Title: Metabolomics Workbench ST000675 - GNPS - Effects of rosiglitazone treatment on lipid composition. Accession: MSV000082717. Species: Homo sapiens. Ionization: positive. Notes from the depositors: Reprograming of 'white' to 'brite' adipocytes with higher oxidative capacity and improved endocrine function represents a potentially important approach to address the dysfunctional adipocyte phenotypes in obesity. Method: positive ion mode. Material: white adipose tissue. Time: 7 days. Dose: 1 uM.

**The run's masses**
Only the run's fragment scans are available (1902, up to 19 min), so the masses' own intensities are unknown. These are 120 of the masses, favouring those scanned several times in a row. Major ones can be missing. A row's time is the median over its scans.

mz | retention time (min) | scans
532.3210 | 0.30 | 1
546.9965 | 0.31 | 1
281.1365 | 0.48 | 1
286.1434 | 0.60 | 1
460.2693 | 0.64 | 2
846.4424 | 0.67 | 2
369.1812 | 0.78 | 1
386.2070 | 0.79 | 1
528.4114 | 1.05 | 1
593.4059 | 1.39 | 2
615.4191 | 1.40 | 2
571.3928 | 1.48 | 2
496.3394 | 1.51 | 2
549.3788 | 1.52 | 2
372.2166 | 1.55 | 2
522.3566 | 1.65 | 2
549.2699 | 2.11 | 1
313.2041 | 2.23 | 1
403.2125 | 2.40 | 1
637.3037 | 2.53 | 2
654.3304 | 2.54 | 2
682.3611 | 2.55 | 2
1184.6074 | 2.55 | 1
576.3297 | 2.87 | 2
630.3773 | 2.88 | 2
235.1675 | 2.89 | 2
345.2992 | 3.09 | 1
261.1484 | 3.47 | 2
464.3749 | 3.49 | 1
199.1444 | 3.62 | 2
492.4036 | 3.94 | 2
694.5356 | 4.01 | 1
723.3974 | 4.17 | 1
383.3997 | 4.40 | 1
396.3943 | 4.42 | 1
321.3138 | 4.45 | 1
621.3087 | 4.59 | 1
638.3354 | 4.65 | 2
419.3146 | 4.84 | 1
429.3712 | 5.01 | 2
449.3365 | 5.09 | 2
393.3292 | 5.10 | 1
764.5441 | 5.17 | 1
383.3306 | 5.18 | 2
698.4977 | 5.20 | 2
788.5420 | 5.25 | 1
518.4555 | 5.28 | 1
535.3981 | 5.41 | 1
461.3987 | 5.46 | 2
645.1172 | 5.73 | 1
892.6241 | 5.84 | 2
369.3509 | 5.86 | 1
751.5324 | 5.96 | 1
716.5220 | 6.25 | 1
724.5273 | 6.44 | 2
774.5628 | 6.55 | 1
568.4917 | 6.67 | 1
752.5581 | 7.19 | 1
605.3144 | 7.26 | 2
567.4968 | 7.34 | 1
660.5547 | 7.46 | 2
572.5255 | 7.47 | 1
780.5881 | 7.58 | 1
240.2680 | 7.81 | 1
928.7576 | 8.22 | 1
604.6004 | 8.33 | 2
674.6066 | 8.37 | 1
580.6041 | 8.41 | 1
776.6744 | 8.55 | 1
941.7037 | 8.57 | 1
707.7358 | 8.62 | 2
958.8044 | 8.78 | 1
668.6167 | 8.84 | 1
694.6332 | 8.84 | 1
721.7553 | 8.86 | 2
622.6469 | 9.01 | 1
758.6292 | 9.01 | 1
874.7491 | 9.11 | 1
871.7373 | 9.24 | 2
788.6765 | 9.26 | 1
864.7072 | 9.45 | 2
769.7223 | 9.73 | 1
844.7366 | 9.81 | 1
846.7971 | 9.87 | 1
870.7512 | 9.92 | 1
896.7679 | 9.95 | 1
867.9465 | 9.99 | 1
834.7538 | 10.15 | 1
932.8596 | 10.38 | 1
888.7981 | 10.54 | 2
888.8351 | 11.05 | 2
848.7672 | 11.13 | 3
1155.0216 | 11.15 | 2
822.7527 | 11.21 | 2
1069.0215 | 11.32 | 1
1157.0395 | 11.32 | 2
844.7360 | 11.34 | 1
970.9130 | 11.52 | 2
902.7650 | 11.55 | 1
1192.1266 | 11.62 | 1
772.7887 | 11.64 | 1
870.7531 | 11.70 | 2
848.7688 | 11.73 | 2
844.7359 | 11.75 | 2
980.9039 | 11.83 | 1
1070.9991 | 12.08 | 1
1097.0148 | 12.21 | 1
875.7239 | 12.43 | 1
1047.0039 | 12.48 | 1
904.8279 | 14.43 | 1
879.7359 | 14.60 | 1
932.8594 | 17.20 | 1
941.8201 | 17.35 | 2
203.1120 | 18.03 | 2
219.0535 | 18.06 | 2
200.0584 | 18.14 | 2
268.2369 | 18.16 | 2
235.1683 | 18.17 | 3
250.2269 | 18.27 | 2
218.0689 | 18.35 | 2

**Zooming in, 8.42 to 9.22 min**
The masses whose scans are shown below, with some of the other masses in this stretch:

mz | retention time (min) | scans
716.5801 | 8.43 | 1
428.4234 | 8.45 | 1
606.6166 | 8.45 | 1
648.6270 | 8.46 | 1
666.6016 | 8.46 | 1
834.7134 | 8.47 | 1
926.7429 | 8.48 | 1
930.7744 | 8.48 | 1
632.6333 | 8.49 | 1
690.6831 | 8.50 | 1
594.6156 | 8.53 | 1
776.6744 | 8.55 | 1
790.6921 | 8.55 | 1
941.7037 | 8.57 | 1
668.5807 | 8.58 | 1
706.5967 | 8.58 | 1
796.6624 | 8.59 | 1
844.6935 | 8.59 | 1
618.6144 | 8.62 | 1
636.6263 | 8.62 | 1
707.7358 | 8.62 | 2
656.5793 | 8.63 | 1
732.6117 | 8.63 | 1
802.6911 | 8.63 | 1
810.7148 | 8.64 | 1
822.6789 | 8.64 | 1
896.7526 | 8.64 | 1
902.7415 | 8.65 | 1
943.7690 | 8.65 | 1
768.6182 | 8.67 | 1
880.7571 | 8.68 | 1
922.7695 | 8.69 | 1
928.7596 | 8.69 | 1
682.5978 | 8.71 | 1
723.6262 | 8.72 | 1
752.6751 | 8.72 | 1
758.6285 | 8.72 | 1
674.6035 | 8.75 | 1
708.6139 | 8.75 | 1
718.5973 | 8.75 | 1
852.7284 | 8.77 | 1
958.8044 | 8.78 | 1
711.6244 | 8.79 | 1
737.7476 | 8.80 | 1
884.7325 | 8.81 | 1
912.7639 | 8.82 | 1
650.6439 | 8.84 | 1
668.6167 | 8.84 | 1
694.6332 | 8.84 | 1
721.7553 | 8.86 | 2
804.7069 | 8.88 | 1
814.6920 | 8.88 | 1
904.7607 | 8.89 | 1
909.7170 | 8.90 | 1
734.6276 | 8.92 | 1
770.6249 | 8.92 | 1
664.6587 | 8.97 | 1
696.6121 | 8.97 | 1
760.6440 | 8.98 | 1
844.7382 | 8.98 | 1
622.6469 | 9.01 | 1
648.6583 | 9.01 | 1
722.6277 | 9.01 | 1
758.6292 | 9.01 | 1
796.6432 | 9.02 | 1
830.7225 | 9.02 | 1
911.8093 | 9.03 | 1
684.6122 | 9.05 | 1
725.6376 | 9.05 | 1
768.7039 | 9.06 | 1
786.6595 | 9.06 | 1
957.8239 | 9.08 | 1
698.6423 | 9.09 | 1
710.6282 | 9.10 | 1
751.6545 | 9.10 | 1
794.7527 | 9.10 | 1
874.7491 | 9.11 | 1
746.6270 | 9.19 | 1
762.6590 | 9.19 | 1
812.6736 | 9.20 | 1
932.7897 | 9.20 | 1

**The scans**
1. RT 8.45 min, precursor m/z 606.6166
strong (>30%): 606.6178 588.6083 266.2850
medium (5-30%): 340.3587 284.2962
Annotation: Ion formula C40H80NO2+; adduct and structure open. Likely class: Sphingolipids.
Annotated peaks: 266.2850 = C18H36N+ | 284.2962 = C18H38NO+ | 340.3587 = C22H46NO+ | 588.6083 = C40H78NO+ | 606.6178 = C40H80NO2+ (precursor)

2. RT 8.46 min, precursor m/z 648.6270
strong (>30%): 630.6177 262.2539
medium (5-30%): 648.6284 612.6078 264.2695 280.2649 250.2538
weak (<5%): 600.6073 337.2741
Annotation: Ion formula C42H82NO3+; adduct and structure open. Likely class: Sphingolipids.
Annotated peaks: 250.2538 = C17H32N+ | 262.2539 = C18H32N+ | 264.2695 = C18H34N+ | 280.2649 = C18H34NO+ | 600.6073 = C41H78NO+ | 612.6078 = C42H78NO+ | 630.6177 = C42H80NO2+ | 648.6284 = C42H82NO3+ (precursor)

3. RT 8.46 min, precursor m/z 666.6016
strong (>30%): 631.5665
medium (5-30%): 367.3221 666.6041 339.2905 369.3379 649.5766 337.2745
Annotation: [M+NH4]+ of DG 18:1_20:1, C41H76O5 (rule-based lipid annotation).
Annotated peaks: 337.2745 = C21H37O3+ | 339.2905 = C21H39O3+ | 367.3221 = C23H43O3+ | 369.3379 = C23H45O3+ | 631.5665 = C41H75O4+ | 649.5766 = C41H77O5+ | 666.6041 = C41H80NO5+ (precursor)

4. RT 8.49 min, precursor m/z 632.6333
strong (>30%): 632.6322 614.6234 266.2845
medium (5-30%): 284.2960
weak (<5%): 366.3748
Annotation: Ion formula C42H82NO2+; adduct and structure open.
Annotated peaks: 266.2845 = C18H36N+ | 284.2960 = C18H38NO+ | 366.3748 = C24H48NO+ | 614.6234 = C42H80NO+ | 632.6322 = C42H82NO2+ (precursor)

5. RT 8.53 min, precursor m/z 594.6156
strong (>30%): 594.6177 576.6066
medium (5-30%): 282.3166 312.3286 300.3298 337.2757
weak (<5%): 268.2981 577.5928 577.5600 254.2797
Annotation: Ion formula probably C39H80NO2+.
Structure candidates for C39H79NO2 [M+H]+, most likely first: CCCCCCCCCCCCCCCCCCCCCC(=O)NC(C)C(O)CCCCCCCCCCCCCC (in silico), p=0.07 | CCCCCCCCCCCCCCCCCCCCCC(=O)NCC(O)CCCCCCCCCCCCCCC (in silico), p=0.06 | CCCCCCCCCCCCCCCCCCCC(=O)NC(CC)C(O)CCCCCCCCCCCCCCC (in silico), p=0.03 | not listed, p=0.84
Annotated peaks: 282.3166 = C19H40N+ | 312.3286 = C20H42NO+ | 576.6066 = C39H78NO+ | 577.5928 = C39H77O2+ | 594.6177 = C39H80NO2+ (precursor)

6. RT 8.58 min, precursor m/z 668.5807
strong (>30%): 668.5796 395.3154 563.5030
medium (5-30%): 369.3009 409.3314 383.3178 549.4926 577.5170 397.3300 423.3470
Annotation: Ion formula C40H78NO6+; adduct and structure open. Likely class: Glycerolipids.
Annotated peaks: 369.3009 = C22H41O4+ | 383.3178 = C23H43O4+ | 395.3154 = C24H43O4+ | 397.3300 = C24H45O4+ | 409.3314 = C25H45O4+ | 423.3470 = C26H47O4+ | 563.5030 = C36H67O4+ | 577.5170 = C37H69O4+ | 668.5796 = C40H78NO6+ (precursor)

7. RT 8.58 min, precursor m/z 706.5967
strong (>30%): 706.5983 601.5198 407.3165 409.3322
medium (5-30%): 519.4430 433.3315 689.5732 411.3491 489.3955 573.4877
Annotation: Lipid: TG 40:3 (C43H76O6, [M+NH4]+).
Annotated peaks: 407.3165 = C25H43O4+ | 409.3322 = C25H45O4+ | 411.3491 = C25H47O4+ | 433.3315 = C27H45O4+ | 489.3955 = C31H53O4+ | 519.4430 = C33H59O4+ | 573.4877 = C37H65O4+ | 601.5198 = C39H69O4+ | 689.5732 = C43H77O6+ | 706.5983 = C43H80NO6+ (precursor)

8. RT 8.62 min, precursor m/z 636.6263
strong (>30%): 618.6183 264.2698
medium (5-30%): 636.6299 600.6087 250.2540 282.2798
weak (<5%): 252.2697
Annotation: Fragments are those of a ceramide. Mass fits Cer 18:1;O2/23:0, C41H81NO3, as [M+H]+.
Annotated peaks: 250.2540 = C17H32N+ | 264.2698 = C18H34N+ | 282.2798 = C18H36NO+ | 600.6087 = C41H78NO+ | 618.6183 = C41H80NO2+ | 636.6299 = C41H82NO3+ (precursor)

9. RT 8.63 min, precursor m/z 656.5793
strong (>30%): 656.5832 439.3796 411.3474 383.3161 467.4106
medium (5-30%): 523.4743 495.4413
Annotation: triacylglycerol; TG 36:0; C39H74O6; [M+NH4]+.
Annotated peaks: 383.3161 = C23H43O4+ | 411.3474 = C25H47O4+ | 439.3796 = C27H51O4+ | 467.4106 = C29H55O4+ | 495.4413 = C31H59O4+ | 523.4743 = C33H63O4+ | 656.5832 = C39H78NO6+ (precursor)

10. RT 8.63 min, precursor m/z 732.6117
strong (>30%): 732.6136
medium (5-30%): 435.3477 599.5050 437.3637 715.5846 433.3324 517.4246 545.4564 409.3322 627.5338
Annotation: triacylglycerol; TG 42:4; C45H78O6; [M+NH4]+.
Annotated peaks: 409.3322 = C25H45O4+ | 433.3324 = C27H45O4+ | 435.3477 = C27H47O4+ | 437.3637 = C27H49O4+ | 517.4246 = C33H57O4+ | 545.4564 = C35H61O4+ | 599.5050 = C39H67O4+ | 627.5338 = C41H71O4+ | 715.5846 = C45H79O6+ | 732.6136 = C45H82NO6+ (precursor)

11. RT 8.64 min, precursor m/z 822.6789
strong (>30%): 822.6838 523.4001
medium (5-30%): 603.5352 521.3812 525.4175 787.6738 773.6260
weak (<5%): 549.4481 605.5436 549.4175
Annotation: Likely formula C49H88O8 ([M+NH4]+, ion C49H92NO8+).
Annotated peaks: 521.3812 = C31H53O6+ | 523.4001 = C31H55O6+ | 525.4175 = C31H57O6+ | 549.4175 = C33H57O6+ | 603.5352 = C39H71O4+ | 773.6260 = C48H85O7+ | 787.6738 = C49H89NO6+• | 822.6838 = C49H92NO8+ (precursor)

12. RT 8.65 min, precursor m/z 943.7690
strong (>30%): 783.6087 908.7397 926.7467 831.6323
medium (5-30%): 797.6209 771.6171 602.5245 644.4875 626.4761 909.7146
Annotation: Ion formula C57H103N2O8+; adduct and structure open. Another ion of the same compound would help confirm this.
Annotated peaks: 644.4875 = C39H66NO6+ | 771.6171 = C48H83O7+ | 797.6209 = C49H83NO7+• | 908.7397 = C57H98NO7+ | 926.7467 = C57H100NO8+

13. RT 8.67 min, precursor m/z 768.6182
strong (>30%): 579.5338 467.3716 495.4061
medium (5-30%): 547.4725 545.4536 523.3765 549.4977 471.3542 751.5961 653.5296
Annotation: Mass differences fit NH3 to 751.5961.

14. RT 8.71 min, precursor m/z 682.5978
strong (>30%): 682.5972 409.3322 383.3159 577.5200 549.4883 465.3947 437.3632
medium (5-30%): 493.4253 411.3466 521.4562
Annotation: Level 3: TG 38:1 | C41H76O6 | [M+NH4]+.
Annotated peaks: 383.3159 = C23H43O4+ | 409.3322 = C25H45O4+ | 411.3466 = C25H47O4+ | 437.3632 = C27H49O4+ | 465.3947 = C29H53O4+ | 493.4253 = C31H57O4+ | 521.4562 = C33H61O4+ | 549.4883 = C35H65O4+ | 577.5200 = C37H69O4+ | 682.5972 = C41H80NO6+ (precursor)

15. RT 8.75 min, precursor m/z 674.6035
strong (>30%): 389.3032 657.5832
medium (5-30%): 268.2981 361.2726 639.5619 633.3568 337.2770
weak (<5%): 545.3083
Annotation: Likely formula C43H76O4 ([M+NH4]+, ion C43H80NO4+). Likely class: Glycerolipids.
Annotated peaks: 361.2726 = C23H37O3+ | 389.3032 = C25H41O3+ | 657.5832 = C43H77O4+

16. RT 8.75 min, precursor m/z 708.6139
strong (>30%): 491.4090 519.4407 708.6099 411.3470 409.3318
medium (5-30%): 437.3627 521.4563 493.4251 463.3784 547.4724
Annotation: [M+NH4]+ of TG 40:2, C43H78O6 (rule-based lipid annotation).
Annotated peaks: 409.3318 = C25H45O4+ | 411.3470 = C25H47O4+ | 437.3627 = C27H49O4+ | 463.3784 = C29H51O4+ | 491.4090 = C31H55O4+ | 493.4251 = C31H57O4+ | 519.4407 = C33H59O4+ | 521.4563 = C33H61O4+ | 547.4724 = C35H63O4+ | 708.6099 = C43H82NO6+ (precursor)

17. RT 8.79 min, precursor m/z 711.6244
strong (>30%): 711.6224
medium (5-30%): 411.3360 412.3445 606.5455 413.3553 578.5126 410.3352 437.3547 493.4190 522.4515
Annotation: Ion formula probably C42H83N2O6+. Another ion of the same compound would help confirm this.
Annotated peaks: 412.3445 = C24H46NO4+ | 493.4190 = C26H57N2O6+ | 522.4515 = C32H60NO4+ | 578.5126 = C36H68NO4+ | 606.5455 = C38H72NO4+ | 711.6224 = C42H83N2O6+ (precursor)

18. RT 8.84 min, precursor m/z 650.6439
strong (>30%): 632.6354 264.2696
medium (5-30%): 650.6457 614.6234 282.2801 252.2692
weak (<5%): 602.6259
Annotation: Fragments are those of a ceramide. Mass fits Cer 18:1;O2/24:0, C42H83NO3, as [M+H]+.
Annotated peaks: 252.2692 = C17H34N+ | 264.2696 = C18H34N+ | 282.2801 = C18H36NO+ | 614.6234 = C42H80NO+ | 632.6354 = C42H82NO2+ | 650.6457 = C42H84NO3+ (precursor)

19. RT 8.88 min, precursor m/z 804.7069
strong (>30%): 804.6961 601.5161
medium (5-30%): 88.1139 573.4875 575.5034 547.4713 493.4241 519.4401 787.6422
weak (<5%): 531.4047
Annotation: Ion formula C50H94NO6+; adduct and structure open.

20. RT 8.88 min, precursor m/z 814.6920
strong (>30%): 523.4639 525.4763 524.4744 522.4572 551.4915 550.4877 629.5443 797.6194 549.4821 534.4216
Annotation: Ion formula probably C49H93NNaO6+. Another ion of the same compound would help confirm this.

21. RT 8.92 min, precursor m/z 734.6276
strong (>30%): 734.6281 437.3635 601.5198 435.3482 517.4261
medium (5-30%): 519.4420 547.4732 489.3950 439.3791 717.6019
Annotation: Level 3: TG 42:3 | C45H80O6 | [M+NH4]+.
Annotated peaks: 435.3482 = C27H47O4+ | 437.3635 = C27H49O4+ | 439.3791 = C27H51O4+ | 489.3950 = C31H53O4+ | 517.4261 = C33H57O4+ | 519.4420 = C33H59O4+ | 547.4732 = C35H63O4+ | 601.5198 = C39H69O4+ | 717.6019 = C45H81O6+ | 734.6281 = C45H84NO6+ (precursor)

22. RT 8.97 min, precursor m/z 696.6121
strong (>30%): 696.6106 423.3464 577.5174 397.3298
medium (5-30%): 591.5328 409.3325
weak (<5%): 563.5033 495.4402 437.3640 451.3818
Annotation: [M+NH4]+ of TG 39:1, C42H78O6 (rule-based lipid annotation).
Annotated peaks: 397.3298 = C24H45O4+ | 409.3325 = C25H45O4+ | 423.3464 = C26H47O4+ | 437.3640 = C27H49O4+ | 451.3818 = C28H51O4+ | 495.4402 = C31H59O4+ | 563.5033 = C36H67O4+ | 577.5174 = C37H69O4+ | 591.5328 = C38H71O4+ | 696.6106 = C42H82NO6+ (precursor)

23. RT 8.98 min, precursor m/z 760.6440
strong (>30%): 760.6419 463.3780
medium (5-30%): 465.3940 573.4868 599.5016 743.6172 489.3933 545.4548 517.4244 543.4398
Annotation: [M+NH4]+ of TG 44:4, C47H82O6 (rule-based lipid annotation).
Annotated peaks: 463.3780 = C29H51O4+ | 465.3940 = C29H53O4+ | 489.3933 = C31H53O4+ | 517.4244 = C33H57O4+ | 543.4398 = C35H59O4+ | 545.4548 = C35H61O4+ | 573.4868 = C37H65O4+ | 599.5016 = C39H67O4+ | 743.6172 = C47H83O6+ | 760.6419 = C47H86NO6+ (precursor)

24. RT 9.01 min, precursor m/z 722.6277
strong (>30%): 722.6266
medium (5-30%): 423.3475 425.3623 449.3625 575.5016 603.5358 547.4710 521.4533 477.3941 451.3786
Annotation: triacylglycerol; TG 41:2; C44H80O6; [M+NH4]+. Sum composition; the individual chains are not resolved.
Annotated peaks: 423.3475 = C26H47O4+ | 425.3623 = C26H49O4+ | 449.3625 = C28H49O4+ | 451.3786 = C28H51O4+ | 477.3941 = C30H53O4+ | 547.4710 = C35H63O4+ | 575.5016 = C37H67O4+ | 603.5358 = C39H71O4+ | 722.6266 = C44H84NO6+ (precursor)

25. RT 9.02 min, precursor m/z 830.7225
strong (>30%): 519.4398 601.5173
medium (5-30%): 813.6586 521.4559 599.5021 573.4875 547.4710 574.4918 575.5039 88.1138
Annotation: Level 3: TG 49:4 | C52H92O6 | [M+NH4]+.
Annotated peaks: 519.4398 = C33H59O4+ | 521.4559 = C33H61O4+ | 547.4710 = C35H63O4+ | 573.4875 = C37H65O4+ | 575.5039 = C37H67O4+ | 599.5021 = C39H67O4+ | 601.5173 = C39H69O4+

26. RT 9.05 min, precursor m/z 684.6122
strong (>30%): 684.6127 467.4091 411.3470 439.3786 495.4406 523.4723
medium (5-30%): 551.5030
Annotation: triacylglycerol; TG 38:0; C41H78O6; [M+NH4]+. Only the total of carbons and double bonds is known.
Annotated peaks: 411.3470 = C25H47O4+ | 439.3786 = C27H51O4+ | 467.4091 = C29H55O4+ | 495.4406 = C31H59O4+ | 523.4723 = C33H63O4+ | 551.5030 = C35H67O4+ | 684.6127 = C41H82NO6+ (precursor)

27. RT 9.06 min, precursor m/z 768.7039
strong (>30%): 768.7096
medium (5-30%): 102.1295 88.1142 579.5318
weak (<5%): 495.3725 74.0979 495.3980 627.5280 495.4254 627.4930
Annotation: Ion formula C47H94NO6+; adduct and structure open. This scan alone may not settle the call.

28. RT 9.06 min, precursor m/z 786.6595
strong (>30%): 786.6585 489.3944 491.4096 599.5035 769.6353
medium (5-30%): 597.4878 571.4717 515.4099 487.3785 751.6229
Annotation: Level 3: TG 46:5 | C49H84O6 | [M+NH4]+.
Annotated peaks: 487.3785 = C31H51O4+ | 489.3944 = C31H53O4+ | 491.4096 = C31H55O4+ | 515.4099 = C33H55O4+ | 571.4717 = C37H63O4+ | 597.4878 = C39H65O4+ | 599.5035 = C39H67O4+ | 751.6229 = C49H83O5+ | 769.6353 = C49H85O6+ | 786.6585 = C49H88NO6+ (precursor)

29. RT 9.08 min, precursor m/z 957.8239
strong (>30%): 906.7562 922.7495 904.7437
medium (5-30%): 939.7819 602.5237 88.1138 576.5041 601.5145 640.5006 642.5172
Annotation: Ion formula probably C59H109N2O7+. Another ion of the same compound would help confirm this.

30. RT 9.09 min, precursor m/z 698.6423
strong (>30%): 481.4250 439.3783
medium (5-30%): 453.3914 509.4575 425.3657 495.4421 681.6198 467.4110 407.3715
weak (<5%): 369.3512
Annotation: Formula candidates: C41H84N3O5+, score 0.21.

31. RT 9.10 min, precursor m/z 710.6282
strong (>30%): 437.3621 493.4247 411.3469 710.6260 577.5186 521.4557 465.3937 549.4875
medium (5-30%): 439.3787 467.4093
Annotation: Lipid: TG 40:1 (C43H80O6, [M+NH4]+).
Annotated peaks: 411.3469 = C25H47O4+ | 437.3621 = C27H49O4+ | 439.3787 = C27H51O4+ | 465.3937 = C29H53O4+ | 467.4093 = C29H55O4+ | 493.4247 = C31H57O4+ | 521.4557 = C33H61O4+ | 549.4875 = C35H65O4+ | 577.5186 = C37H69O4+ | 710.6260 = C43H84NO6+ (precursor)

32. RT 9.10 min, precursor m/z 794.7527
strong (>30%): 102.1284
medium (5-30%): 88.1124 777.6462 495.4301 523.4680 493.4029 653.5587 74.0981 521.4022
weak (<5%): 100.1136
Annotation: Fragments with one fitting formula: 102.1284 C6H16N+, 88.1124 C5H14N+.

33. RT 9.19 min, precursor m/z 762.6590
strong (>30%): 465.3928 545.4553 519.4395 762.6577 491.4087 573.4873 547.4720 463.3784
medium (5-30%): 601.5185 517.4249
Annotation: Lipid: TG 44:3 (C47H84O6, [M+NH4]+).
Annotated peaks: 463.3784 = C29H51O4+ | 465.3928 = C29H53O4+ | 491.4087 = C31H55O4+ | 517.4249 = C33H57O4+ | 519.4395 = C33H59O4+ | 545.4553 = C35H61O4+ | 547.4720 = C35H63O4+ | 573.4873 = C37H65O4+ | 601.5185 = C39H69O4+ | 762.6577 = C47H88NO6+ (precursor)

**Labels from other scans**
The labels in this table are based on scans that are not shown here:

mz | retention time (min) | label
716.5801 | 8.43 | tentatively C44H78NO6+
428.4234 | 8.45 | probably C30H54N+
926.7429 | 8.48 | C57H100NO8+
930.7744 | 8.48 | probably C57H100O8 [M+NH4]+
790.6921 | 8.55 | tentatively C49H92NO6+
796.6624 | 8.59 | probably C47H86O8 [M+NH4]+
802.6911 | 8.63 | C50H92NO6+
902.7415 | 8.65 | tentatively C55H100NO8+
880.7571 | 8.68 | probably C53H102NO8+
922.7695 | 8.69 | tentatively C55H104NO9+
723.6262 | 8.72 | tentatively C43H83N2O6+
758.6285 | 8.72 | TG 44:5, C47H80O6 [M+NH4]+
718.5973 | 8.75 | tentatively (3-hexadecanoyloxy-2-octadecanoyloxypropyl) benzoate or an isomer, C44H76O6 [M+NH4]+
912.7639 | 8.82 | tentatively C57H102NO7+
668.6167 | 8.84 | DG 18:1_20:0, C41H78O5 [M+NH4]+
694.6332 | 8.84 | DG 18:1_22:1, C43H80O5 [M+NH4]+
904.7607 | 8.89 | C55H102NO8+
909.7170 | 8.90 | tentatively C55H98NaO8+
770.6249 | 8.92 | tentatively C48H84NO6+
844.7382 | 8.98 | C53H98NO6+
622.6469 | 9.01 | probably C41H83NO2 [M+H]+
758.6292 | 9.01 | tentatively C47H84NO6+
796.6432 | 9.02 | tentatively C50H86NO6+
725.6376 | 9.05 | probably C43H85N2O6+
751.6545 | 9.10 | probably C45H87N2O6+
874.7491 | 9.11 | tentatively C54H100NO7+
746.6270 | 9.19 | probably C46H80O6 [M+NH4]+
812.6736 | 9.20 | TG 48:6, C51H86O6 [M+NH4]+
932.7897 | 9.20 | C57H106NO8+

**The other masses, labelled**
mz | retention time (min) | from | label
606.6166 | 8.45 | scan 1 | C40H80NO2+
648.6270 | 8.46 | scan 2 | C42H82NO3+
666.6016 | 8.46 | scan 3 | DG 18:1_20:1, C41H76O5 [M+NH4]+
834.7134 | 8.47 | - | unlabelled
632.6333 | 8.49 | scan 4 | C42H82NO2+
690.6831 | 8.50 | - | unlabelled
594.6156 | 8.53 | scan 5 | tentatively C39H80NO2+
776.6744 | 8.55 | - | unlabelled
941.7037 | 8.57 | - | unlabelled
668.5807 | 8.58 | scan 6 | C40H78NO6+
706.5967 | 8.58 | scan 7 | TG 40:3, C43H76O6 [M+NH4]+
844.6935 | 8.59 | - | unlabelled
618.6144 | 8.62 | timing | probably [M+H-H2O]+ of the molecule that gives 636.6263 (Cer 18:1;O2/23:0)
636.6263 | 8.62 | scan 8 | Cer 18:1;O2/23:0, C41H81NO3 [M+H]+
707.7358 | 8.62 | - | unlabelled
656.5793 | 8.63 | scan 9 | TG 36:0, C39H74O6 [M+NH4]+
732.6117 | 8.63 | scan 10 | TG 42:4, C45H78O6 [M+NH4]+
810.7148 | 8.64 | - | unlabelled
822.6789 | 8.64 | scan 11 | probably C49H88O8 [M+NH4]+
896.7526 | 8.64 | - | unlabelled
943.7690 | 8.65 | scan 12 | probably C57H103N2O8+
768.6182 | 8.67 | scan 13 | unlabelled
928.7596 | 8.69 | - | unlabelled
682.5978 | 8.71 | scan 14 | TG 38:1, C41H76O6 [M+NH4]+
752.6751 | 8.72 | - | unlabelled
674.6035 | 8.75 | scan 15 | probably C43H76O4 [M+NH4]+
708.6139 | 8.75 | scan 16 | TG 40:2, C43H78O6 [M+NH4]+
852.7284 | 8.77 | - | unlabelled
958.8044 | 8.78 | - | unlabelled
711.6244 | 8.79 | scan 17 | tentatively C42H83N2O6+
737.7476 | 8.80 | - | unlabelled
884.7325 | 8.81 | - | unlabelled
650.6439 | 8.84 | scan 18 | Cer 18:1;O2/24:0, C42H83NO3 [M+H]+
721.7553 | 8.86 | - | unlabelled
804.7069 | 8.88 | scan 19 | probably C50H94NO6+
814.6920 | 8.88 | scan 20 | tentatively C49H93NNaO6+
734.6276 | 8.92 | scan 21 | TG 42:3, C45H80O6 [M+NH4]+
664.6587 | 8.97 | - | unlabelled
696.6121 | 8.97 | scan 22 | TG 39:1, C42H78O6 [M+NH4]+
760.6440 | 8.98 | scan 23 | TG 44:4, C47H82O6 [M+NH4]+
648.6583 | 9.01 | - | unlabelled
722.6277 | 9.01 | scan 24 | TG 41:2, C44H80O6 [M+NH4]+
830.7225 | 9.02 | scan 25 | TG 49:4, C52H92O6 [M+NH4]+
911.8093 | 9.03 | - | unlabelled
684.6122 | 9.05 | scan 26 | TG 38:0, C41H78O6 [M+NH4]+
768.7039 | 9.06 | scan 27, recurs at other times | probably C47H94NO6+ (perhaps background, or a peak's tail)
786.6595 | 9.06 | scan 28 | TG 46:5, C49H84O6 [M+NH4]+
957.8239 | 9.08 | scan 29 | tentatively C59H109N2O7+
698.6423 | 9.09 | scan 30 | unlabelled
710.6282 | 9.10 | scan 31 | TG 40:1, C43H80O6 [M+NH4]+
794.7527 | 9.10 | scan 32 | unlabelled
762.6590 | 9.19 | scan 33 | TG 44:3, C47H84O6 [M+NH4]+

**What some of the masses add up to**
- At 8.62 min, 2 masses probably come from one molecule, Cer 18:1;O2/23:0 (C41H81NO3): 636.6263 [M+H]+ and 618.6144 [M+H-H2O]+.